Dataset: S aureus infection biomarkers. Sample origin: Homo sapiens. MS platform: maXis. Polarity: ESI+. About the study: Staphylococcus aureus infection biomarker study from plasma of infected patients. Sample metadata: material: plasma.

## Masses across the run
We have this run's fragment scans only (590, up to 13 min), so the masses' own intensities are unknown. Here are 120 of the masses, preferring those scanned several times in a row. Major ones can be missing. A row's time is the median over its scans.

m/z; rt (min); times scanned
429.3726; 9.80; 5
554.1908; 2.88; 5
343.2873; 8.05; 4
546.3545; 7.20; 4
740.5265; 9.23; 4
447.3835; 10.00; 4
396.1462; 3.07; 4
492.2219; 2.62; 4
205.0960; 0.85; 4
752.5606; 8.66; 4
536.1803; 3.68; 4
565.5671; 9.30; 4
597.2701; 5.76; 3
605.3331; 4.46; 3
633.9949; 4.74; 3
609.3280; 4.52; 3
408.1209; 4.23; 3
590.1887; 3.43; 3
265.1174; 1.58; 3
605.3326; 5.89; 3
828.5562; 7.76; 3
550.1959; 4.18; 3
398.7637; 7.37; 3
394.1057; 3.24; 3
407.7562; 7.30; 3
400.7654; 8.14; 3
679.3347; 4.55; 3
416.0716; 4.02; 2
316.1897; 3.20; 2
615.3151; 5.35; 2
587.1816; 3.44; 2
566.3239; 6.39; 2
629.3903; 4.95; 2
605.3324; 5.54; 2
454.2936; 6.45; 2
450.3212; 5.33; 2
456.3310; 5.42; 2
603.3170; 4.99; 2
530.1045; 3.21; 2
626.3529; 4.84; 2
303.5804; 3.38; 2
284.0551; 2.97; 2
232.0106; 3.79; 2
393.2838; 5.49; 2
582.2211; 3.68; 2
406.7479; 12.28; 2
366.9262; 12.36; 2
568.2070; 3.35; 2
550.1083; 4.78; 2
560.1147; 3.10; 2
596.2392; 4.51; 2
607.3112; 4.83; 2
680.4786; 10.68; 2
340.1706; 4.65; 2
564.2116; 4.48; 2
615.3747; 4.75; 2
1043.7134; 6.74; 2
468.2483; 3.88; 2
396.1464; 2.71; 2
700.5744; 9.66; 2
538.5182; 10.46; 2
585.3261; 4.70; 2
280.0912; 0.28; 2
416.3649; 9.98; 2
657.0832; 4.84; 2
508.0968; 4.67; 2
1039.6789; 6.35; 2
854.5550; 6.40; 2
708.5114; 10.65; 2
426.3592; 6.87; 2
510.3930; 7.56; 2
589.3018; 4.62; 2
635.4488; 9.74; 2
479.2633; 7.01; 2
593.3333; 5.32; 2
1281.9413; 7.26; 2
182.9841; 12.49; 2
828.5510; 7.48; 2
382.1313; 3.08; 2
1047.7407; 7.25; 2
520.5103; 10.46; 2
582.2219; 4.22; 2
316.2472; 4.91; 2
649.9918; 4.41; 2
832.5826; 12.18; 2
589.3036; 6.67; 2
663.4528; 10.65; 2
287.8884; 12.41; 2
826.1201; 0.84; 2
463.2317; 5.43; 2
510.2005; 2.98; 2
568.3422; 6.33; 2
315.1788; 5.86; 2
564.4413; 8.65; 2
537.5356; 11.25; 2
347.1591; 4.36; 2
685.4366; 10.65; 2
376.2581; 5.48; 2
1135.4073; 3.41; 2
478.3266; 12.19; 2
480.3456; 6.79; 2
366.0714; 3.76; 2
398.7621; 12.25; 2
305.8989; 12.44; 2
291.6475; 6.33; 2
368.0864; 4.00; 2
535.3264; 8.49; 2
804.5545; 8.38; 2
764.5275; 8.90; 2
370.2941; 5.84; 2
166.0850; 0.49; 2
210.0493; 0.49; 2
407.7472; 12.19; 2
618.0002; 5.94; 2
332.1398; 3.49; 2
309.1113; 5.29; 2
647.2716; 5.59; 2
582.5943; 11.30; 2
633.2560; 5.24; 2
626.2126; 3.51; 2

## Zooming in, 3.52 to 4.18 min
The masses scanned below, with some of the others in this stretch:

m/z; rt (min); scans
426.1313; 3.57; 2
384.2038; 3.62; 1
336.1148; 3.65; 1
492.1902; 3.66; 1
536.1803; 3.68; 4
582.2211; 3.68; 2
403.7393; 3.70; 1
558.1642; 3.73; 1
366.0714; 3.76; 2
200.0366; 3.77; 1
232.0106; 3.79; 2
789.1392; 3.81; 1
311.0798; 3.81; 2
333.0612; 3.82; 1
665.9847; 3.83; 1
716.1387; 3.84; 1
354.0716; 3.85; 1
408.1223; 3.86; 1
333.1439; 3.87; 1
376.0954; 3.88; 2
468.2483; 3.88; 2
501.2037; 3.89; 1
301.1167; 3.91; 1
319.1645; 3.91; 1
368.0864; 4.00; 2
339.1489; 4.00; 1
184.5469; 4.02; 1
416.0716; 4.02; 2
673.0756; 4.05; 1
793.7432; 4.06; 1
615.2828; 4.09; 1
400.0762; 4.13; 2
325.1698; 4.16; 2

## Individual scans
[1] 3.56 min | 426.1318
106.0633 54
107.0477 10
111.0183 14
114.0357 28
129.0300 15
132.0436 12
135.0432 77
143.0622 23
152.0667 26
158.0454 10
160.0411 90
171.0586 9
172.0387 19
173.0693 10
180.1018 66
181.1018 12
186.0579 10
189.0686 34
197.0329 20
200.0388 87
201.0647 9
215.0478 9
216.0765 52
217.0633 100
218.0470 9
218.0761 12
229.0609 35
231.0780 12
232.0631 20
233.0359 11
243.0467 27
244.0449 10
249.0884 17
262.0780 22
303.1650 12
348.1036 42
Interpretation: Ion C18H24N3O7S+, likely [M+H]+ of C18H23N3O7S; structure open. Class: Carboxylic acids and derivatives.
Annotated peaks: 232.0631 = C9H14NO4S+ loss of C9H10N2O3; 218.0470 = C8H12NO4S+; 201.0647 = C11H9N2O2+; 180.1018 = C10H14NO2+; 173.0693 = C10H9N2O+; 160.0411 = C6H10NO2S+; 158.0454 = C6H8NO4+; 152.0667 = C3H10N3O4+; 143.0622 = C6H11N2S+; 135.0432 = C8H7O2+; 132.0436 = C8H6NO+; 129.0300 = C4H5N2O3+; 114.0357 = C5H8NS+; 111.0183 = C4H3N2O2+; 107.0477 = C7H7O+; 106.0633 = C7H8N+

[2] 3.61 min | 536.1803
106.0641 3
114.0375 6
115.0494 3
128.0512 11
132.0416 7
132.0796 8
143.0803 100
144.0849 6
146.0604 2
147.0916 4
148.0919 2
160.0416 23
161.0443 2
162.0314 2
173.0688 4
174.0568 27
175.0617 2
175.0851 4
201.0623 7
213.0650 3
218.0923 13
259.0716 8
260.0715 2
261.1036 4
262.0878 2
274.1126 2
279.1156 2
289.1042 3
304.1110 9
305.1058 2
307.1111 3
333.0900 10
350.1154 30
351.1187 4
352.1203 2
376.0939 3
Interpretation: [M+H]+ of C23H29N5O8S; a weak lead is CCN1CCN(C(=O)NC(C(=O)NC(C(=O)O)C2NC(C(=O)O)C(C)(C)S2)c2ccccc2)C(=O)C1=O or something close to it. Class: Carboxylic acids and derivatives.
Annotated peaks: 174.0568 = C7H12NO2S+; 160.0416 = C6H10NO2S+; 147.0916 = C9H11N2+; 143.0803 = C6H11N2O2+; 132.0796 = C9H10N+; 128.0512 = C6H10NS+; 114.0375 = C5H8NS+

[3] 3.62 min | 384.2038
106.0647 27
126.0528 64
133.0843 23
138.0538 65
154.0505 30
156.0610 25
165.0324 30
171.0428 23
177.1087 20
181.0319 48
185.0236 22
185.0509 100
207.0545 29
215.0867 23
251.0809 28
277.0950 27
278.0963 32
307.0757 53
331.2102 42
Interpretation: Tentative composition C23H27N3NaO+. Another ion of the same compound would help confirm this. Some main peaks are unassigned, so the spectrum may be mixed.

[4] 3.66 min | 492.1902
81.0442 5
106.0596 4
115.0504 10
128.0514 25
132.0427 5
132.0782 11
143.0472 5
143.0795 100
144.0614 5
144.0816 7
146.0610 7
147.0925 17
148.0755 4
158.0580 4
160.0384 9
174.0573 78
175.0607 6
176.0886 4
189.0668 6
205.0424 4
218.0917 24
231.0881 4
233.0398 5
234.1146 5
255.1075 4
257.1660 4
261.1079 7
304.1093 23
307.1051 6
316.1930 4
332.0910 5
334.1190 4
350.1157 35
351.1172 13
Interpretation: [M+H]+ of C22H29N5O6S, probably CCN1CCN(C(=O)NC(C(=O)NCC2NC(C(=O)O)C(C)(C)S2)c2ccccc2)C(=O)C1=O. Class: Carboxylic acids and derivatives.
Ranked candidates for C22H29N5O6S [M+H]+: CCN1CCN(C(=O)NC(C(=O)NCC2NC(C(=O)O)C(C)(C)S2)c2ccccc2)C(=O)C1=O, p=0.74; something else, p=0.26
Annotated peaks: 255.1075 = C10H15N4O4+; 234.1146 = C10H20NO3S+; 218.0917 = C11H12N3O2+; 174.0573 = C7H12NO2S+; 160.0384 = C9H6NO2+; 132.0427 = C8H6NO+; 128.0514 = C6H10NS+; 115.0504 = C4H7N2O2+; 81.0442 = C4H5N2+

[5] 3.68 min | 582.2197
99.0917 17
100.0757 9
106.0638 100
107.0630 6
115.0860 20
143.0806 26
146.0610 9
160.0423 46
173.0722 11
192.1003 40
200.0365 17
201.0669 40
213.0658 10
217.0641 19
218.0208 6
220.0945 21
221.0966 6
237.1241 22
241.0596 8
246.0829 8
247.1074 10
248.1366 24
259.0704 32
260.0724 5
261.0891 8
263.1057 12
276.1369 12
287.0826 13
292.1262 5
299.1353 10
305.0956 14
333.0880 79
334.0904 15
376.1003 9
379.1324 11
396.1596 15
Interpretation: Ion C25H36N5O9S+, likely [M+H]+ of C25H35N5O9S; structure open.
Ranked candidates for C25H35N5O9S [M+H]+: CCOC(=O)C(NC(=O)C(NC(=O)NCCN(CC)C(=O)C(=O)O)c1ccccc1)C1NC(C(=O)O)C(C)(C)S1 (in silico), p=0.15; something else, p=0.85
Annotated peaks: 220.0945 = C12H14NO3+; 200.0365 = C8H10NO3S+; 192.1003 = C11H14NO2+; 160.0423 = C6H10NO2S+; 143.0806 = C6H11N2O2+; 115.0860 = C5H11N2O+; 107.0630 = C3H11N2S+; 106.0638 = C7H8N+; 100.0757 = C5H10NO+; 99.0917 = C5H11N2+

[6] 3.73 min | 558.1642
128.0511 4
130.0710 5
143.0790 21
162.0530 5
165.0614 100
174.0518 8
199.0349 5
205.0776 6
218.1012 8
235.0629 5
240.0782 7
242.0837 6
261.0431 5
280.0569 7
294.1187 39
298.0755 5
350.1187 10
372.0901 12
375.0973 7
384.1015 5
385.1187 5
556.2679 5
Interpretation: Elutes with scan 2, and together they fit one molecule, C23H29N5O8S, as [M+H]+ there and [M+Na]+ here. [M+Na]+ of C23H29N5O8S; a weak lead is CCN1CCN(C(=O)NC(C(=O)NC(C(=O)O)C2NC(C(=O)O)C(C)(C)S2)c2ccccc2)C(=O)C1=O or something close to it.

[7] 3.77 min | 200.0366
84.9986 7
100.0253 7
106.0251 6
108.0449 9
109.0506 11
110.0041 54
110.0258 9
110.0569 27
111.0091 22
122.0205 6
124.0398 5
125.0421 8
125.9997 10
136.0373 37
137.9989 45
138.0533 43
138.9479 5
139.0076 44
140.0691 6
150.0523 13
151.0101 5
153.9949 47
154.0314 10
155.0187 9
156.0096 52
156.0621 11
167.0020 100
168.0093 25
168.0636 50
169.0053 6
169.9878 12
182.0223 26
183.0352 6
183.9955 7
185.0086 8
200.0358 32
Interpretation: Ion C8H10NO3S+, likely [M+H]+ of C8H9NO3S; structure open.
Annotated peaks: 200.0358 = C8H10NO3S+ precursor; 169.9878 = C6H4NO3S+ loss of C2H6; 168.0636 = C8H10NO3+ loss of S; 168.0093 = C7H6NO2S+ loss of CH4O; 156.0096 = C6H6NO2S+ loss of C2H4O; 154.0314 = C7H8NOS+ loss of CH2O2; 153.9949 = C6H4NO2S+ loss of C2H6O; 140.0691 = C7H10NO2+ loss of COS; 138.0533 = C7H8NO2+ loss of CH2OS; 137.9989 = C6H4NOS+ loss of C2H6O2; 136.0373 = C7H6NO2+ loss of CH4OS; 125.9997 = C5H4NOS+ loss of C3H6O2; 125.0421 = C7H9S+ loss of CHNO3; 124.0398 = C6H6NO2+ loss of C2H4OS; 110.0041 = C5H4NS+ loss of C3H6O3; 108.0449 = C6H6NO+ loss of C2H4O2S

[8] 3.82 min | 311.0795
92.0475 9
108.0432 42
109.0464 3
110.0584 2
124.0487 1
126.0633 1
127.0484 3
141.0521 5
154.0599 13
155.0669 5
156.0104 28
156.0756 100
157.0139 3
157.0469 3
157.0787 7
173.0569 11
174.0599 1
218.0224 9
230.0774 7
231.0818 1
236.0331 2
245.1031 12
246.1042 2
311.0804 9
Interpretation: [M+H]+ of C12H14N4O4S, probably Sulfadimethoxine, COc1cc(NS(=O)(=O)c2ccc(N)cc2)nc(OC)n1. Class: Benzene and substituted derivatives.
Ranked candidates for C12H14N4O4S [M+H]+: Sulfadimethoxine, COc1cc(NS(=O)(=O)c2ccc(N)cc2)nc(OC)n1, p=0.79; sulphamoprine, COc1cc(OC)nc(NS(=O)(=O)c2ccc(N)cc2)n1, p=0.09; Sulfadoxine, COc1ncnc(NS(=O)(=O)c2ccc(N)cc2)c1OC, p=0.05; something else, p=0.07
Annotated peaks: 311.0804 = C12H15N4O4S+ precursor; 245.1031 = C12H13N4O2+ loss of H2O2S; 218.0224 = C6H8N3O4S+ loss of C6H7N; 156.0756 = C6H10N3O2+ loss of C6H5NO2S; 156.0104 = C6H6NO2S+ loss of C6H9N3O2; 154.0599 = C6H8N3O2+ loss of C6H7NO2S; 108.0432 = C6H6NO+; 92.0475 = C6H6N+

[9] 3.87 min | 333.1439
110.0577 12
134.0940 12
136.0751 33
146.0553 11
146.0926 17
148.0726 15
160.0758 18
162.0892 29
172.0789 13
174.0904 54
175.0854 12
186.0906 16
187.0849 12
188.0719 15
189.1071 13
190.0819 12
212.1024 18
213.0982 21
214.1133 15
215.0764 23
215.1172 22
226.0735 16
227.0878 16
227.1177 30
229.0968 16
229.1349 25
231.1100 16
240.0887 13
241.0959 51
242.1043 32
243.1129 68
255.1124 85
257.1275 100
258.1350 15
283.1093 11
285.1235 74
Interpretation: Ion C17H21N2O5+, likely [M+H]+ of C17H20N2O5; structure open. A better scan would help confirm this.
Annotated peaks: 285.1235 = C16H17N2O3+ loss of CH4O2; 283.1093 = C16H15N2O3+; 257.1275 = C15H17N2O2+ loss of C2H4O3; 255.1124 = C15H15N2O2+ loss of C2H6O3; 243.1129 = C14H15N2O2+ loss of C3H6O3; 241.0959 = C14H13N2O2+ loss of C3H8O3; 231.1100 = C13H15N2O2+ loss of C4H6O3; 229.1349 = C14H17N2O+ loss of C3H4O4; 229.0968 = C13H13N2O2+ loss of C4H8O3; 227.1177 = C14H15N2O+ loss of C3H6O4; 227.0878 = C11H15O5+ loss of C6H6N2; 215.1172 = C13H15N2O+ loss of C4H6O4; 188.0719 = C11H10NO2+ loss of C6H11NO3; 187.0849 = C11H11N2O+ loss of C6H10O4; 186.0906 = C12H12NO+ loss of C5H9NO4; 175.0854 = C10H11N2O+ loss of C7H10O4; 174.0904 = C11H12NO+ loss of C6H9NO4; 162.0892 = C10H12NO+ loss of C7H9NO4; 160.0758 = C10H10NO+ loss of C7H11NO4; 136.0751 = C8H10NO+ loss of C9H11NO4; 134.0940 = C9H12N+ loss of C8H9NO5; 110.0577 = C6H8NO+

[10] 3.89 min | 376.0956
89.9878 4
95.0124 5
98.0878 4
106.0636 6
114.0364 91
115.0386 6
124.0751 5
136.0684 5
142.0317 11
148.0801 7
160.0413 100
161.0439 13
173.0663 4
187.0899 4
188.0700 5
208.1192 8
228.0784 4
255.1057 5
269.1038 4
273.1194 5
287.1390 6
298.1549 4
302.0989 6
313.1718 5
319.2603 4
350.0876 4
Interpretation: Ion C17H18N3O5S+, likely [M+H]+ of C17H17N3O5S; structure open.
Ranked candidates for C17H17N3O5S [M+H]+: CC1(C)SC2C(NC(=O)C(N=C=O)c3ccccc3)C(=O)N2C1C(=O)O, p=0.46; CC1(C)SC2C(N3C(=O)NC(c4ccccc4)C3=O)C(=O)N2C1C(=O)O, p=0.08; something else, p=0.46
Annotated peaks: 302.0989 = C16H16NO5+ loss of CH2N2S; 273.1194 = C15H17N2O3+ loss of C2HNO2S; 188.0700 = C11H10NO2+ loss of C6H8N2O3S; 160.0413 = C6H10NO2S+; 142.0317 = C6H8NOS+; 124.0751 = C7H10NO+; 114.0364 = C5H8NS+; 106.0636 = C7H8N+; 95.0124 = C5H3O2+

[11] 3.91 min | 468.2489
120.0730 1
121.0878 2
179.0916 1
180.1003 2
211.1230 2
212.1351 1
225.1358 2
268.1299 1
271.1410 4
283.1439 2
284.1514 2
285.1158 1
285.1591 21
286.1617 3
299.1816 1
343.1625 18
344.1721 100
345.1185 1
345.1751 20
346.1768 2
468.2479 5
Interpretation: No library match. Candidate ion formulas, none certain: C26H34N3O5+ 0.24.

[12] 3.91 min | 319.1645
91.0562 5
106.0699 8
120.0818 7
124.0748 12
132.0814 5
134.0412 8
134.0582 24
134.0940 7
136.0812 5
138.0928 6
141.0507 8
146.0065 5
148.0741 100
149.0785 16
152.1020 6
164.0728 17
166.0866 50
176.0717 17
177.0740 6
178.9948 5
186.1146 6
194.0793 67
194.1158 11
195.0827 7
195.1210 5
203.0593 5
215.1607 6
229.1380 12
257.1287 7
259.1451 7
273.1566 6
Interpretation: Ion C17H23N2O4+, likely [M+H]+ of C17H22N2O4; structure open.
Annotated peaks: 273.1566 = C16H21N2O2+ loss of CH2O2; 259.1451 = C15H19N2O2+ loss of C2H4O2; 257.1287 = C15H17N2O2+ loss of C2H6O2; 194.1158 = C11H16NO2+ loss of C6H7NO2; 194.0793 = C10H12NO3+ loss of C7H11NO; 176.0717 = C10H10NO2+ loss of C7H13NO2; 166.0866 = C9H12NO2+ loss of C8H11NO2; 148.0741 = C9H10NO+ loss of C8H13NO3; 134.0940 = C9H12N+ loss of C8H11NO4; 134.0582 = C8H8NO+ loss of C9H15NO3; 132.0814 = C9H10N+ loss of C8H13NO4; 124.0748 = C7H10NO+ loss of C10H13NO3; 120.0818 = C8H10N+ loss of C9H13NO4

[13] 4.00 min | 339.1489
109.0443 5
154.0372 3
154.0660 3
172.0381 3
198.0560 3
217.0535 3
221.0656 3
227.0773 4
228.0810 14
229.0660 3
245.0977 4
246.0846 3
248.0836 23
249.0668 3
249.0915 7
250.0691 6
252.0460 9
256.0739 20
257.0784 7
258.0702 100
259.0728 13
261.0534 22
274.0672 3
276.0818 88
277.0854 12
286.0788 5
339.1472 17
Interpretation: [M+H]+ of C20H19FN2O2; best candidate, uncertain: CN(C)CCCC1(c2ccc(F)cc2)OC(=O)c2cc(C#N)ccc21.
Ranked candidates for C20H19FN2O2 [M+H]+: CN(C)CCCC1(c2ccc(F)cc2)OC(=O)c2cc(C#N)ccc21, p=0.53; something else, p=0.47
Annotated peaks: 339.1472 = C20H20FN2O2+ precursor; 276.0818 = C18H11FNO+; 258.0702 = C18H9FN+; 256.0739 = C15H11FNO2+ loss of C5H9N; 252.0460 = C15H7FNO2+ loss of C5H13N; 249.0915 = C17H13O2+ loss of C3H7FN2; 248.0836 = C17H11FN+ loss of C3H9NO2; 109.0443 = C7H6F+

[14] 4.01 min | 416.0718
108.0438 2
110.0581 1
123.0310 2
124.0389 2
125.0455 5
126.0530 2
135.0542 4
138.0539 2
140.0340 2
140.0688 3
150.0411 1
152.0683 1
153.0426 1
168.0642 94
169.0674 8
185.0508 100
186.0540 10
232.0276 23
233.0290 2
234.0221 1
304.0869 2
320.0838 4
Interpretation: [M+H]+ of C16H15F2N3O6S; best candidate, uncertain: COc1cc[n+]([O-])c(CS(=O)(=O)c2nc3ccc(OC(F)F)cc3[nH]2)c1OC. Class: Benzimidazoles.
Ranked candidates for C16H15F2N3O6S [M+H]+: COc1cc[n+]([O-])c(CS(=O)(=O)c2nc3ccc(OC(F)F)cc3[nH]2)c1OC, p=0.67; something else, p=0.33
Annotated peaks: 125.0455 = C3H9O5+

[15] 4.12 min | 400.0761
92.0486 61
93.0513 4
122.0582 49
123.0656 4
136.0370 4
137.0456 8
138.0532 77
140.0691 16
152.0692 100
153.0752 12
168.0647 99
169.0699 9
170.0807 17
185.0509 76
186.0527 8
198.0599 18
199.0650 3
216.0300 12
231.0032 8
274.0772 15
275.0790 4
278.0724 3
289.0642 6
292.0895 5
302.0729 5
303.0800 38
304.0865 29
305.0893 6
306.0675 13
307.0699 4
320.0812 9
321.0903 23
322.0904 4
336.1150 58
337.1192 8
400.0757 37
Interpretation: [M+H]+ of C16H15F2N3O5S, probably COc1ccnc(CS(=O)(=O)c2nc3ccc(OC(F)F)cc3[nH]2)c1OC. Class: Benzimidazoles.
Ranked candidates for C16H15F2N3O5S [M+H]+: COc1ccnc(CS(=O)(=O)c2nc3ccc(OC(F)F)cc3[nH]2)c1OC, p=0.80; something else, p=0.20
Annotated peaks: 400.0757 = C16H16F2N3O5S+ precursor; 336.1150 = C16H16F2N3O3+ loss of O2S; 140.0691 = C7H10NO2+; 138.0532 = C7H8NO2+; 136.0370 = C7H6NO2+; 122.0582 = C7H8NO+

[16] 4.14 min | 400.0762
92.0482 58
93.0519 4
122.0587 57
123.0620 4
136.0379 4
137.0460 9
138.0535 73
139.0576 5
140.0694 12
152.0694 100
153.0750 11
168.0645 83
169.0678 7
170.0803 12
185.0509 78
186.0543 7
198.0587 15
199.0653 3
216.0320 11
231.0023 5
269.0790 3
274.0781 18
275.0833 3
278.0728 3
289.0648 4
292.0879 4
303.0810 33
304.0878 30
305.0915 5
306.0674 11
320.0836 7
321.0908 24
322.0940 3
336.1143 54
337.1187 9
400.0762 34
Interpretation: [M+H]+ of C16H15F2N3O5S, probably COc1ccnc(CS(=O)(=O)c2nc3ccc(OC(F)F)cc3[nH]2)c1OC. Class: Benzimidazoles.
Ranked candidates for C16H15F2N3O5S [M+H]+: COc1ccnc(CS(=O)(=O)c2nc3ccc(OC(F)F)cc3[nH]2)c1OC, p=0.80; something else, p=0.20
Annotated peaks: 400.0762 = C16H16F2N3O5S+ precursor; 336.1143 = C16H16F2N3O3+ loss of O2S; 92.0482 = C6H6N+

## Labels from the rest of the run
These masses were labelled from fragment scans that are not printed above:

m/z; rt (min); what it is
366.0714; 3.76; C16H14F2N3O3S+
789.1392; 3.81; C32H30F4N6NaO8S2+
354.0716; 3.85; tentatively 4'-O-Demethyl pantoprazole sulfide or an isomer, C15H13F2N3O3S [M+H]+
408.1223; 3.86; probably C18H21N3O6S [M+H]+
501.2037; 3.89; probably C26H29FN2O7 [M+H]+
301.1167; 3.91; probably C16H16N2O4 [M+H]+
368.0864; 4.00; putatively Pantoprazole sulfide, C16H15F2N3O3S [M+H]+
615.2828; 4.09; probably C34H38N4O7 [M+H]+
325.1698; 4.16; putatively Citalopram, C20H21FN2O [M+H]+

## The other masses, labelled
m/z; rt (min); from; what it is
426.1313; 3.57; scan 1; probably C18H23N3O7S [M+H]+
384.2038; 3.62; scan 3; tentatively C23H27N3NaO+ (the spectrum may be mixed)
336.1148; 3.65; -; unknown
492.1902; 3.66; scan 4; likely CCN1CCN(C(=O)NC(C(=O)NCC2NC(C(=O)O)C(C)(C)S2)c2ccccc2)C(=O)C1=O, C22H29N5O6S [M+H]+
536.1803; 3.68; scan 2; tentatively CCN1CCN(C(=O)NC(C(=O)NC(C(=O)O)C2NC(C(=O)O)C(C)(C)S2)c2ccccc2)C(=O)C1=O or an isomer, C23H29N5O8S [M+H]+
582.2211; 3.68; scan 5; probably C25H35N5O9S [M+H]+
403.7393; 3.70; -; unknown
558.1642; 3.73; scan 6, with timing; probably [M+Na]+ of the molecule that gives 536.1803 (C23H29N5O8S)
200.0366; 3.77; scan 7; probably C8H9NO3S [M+H]+
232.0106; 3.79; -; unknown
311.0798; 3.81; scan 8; likely Sulfadimethoxine, C12H14N4O4S [M+H]+, often an added standard
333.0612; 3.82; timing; probably [M+Na]+ of the molecule that gives 311.0798 (likely Sulfadimethoxine), often an added standard
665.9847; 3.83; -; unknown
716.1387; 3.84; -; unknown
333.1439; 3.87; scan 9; probably C17H20N2O5 [M+H]+
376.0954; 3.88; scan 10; probably C17H17N3O5S [M+H]+
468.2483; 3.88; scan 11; unknown
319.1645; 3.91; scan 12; probably C17H22N2O4 [M+H]+
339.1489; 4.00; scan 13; tentatively CN(C)CCCC1(c2ccc(F)cc2)OC(=O)c2cc(C#N)ccc21, C20H19FN2O2 [M+H]+
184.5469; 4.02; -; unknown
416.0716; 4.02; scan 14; tentatively COc1cc[n+]([O-])c(CS(=O)(=O)c2nc3ccc(OC(F)F)cc3[nH]2)c1OC, C16H15F2N3O6S [M+H]+
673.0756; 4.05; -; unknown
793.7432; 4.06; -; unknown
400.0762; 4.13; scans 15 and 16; likely COc1ccnc(CS(=O)(=O)c2nc3ccc(OC(F)F)cc3[nH]2)c1OC, C16H15F2N3O5S [M+H]+

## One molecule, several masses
- At 3.68 min, 2 masses probably come from one molecule, tentatively CCN1CCN(C(=O)NC(C(=O)NC(C(=O)O)C2NC(C(=O)O)C(C)(C)S2)c2ccccc2)C(=O)C1=O or an isomer (C23H29N5O8S): 536.1803 [M+H]+ and 558.1642 [M+Na]+.
- At 3.81 min, 2 masses probably come from one molecule, likely Sulfadimethoxine (C12H14N4O4S), often an added standard: 311.0798 [M+H]+ and 333.0612 [M+Na]+.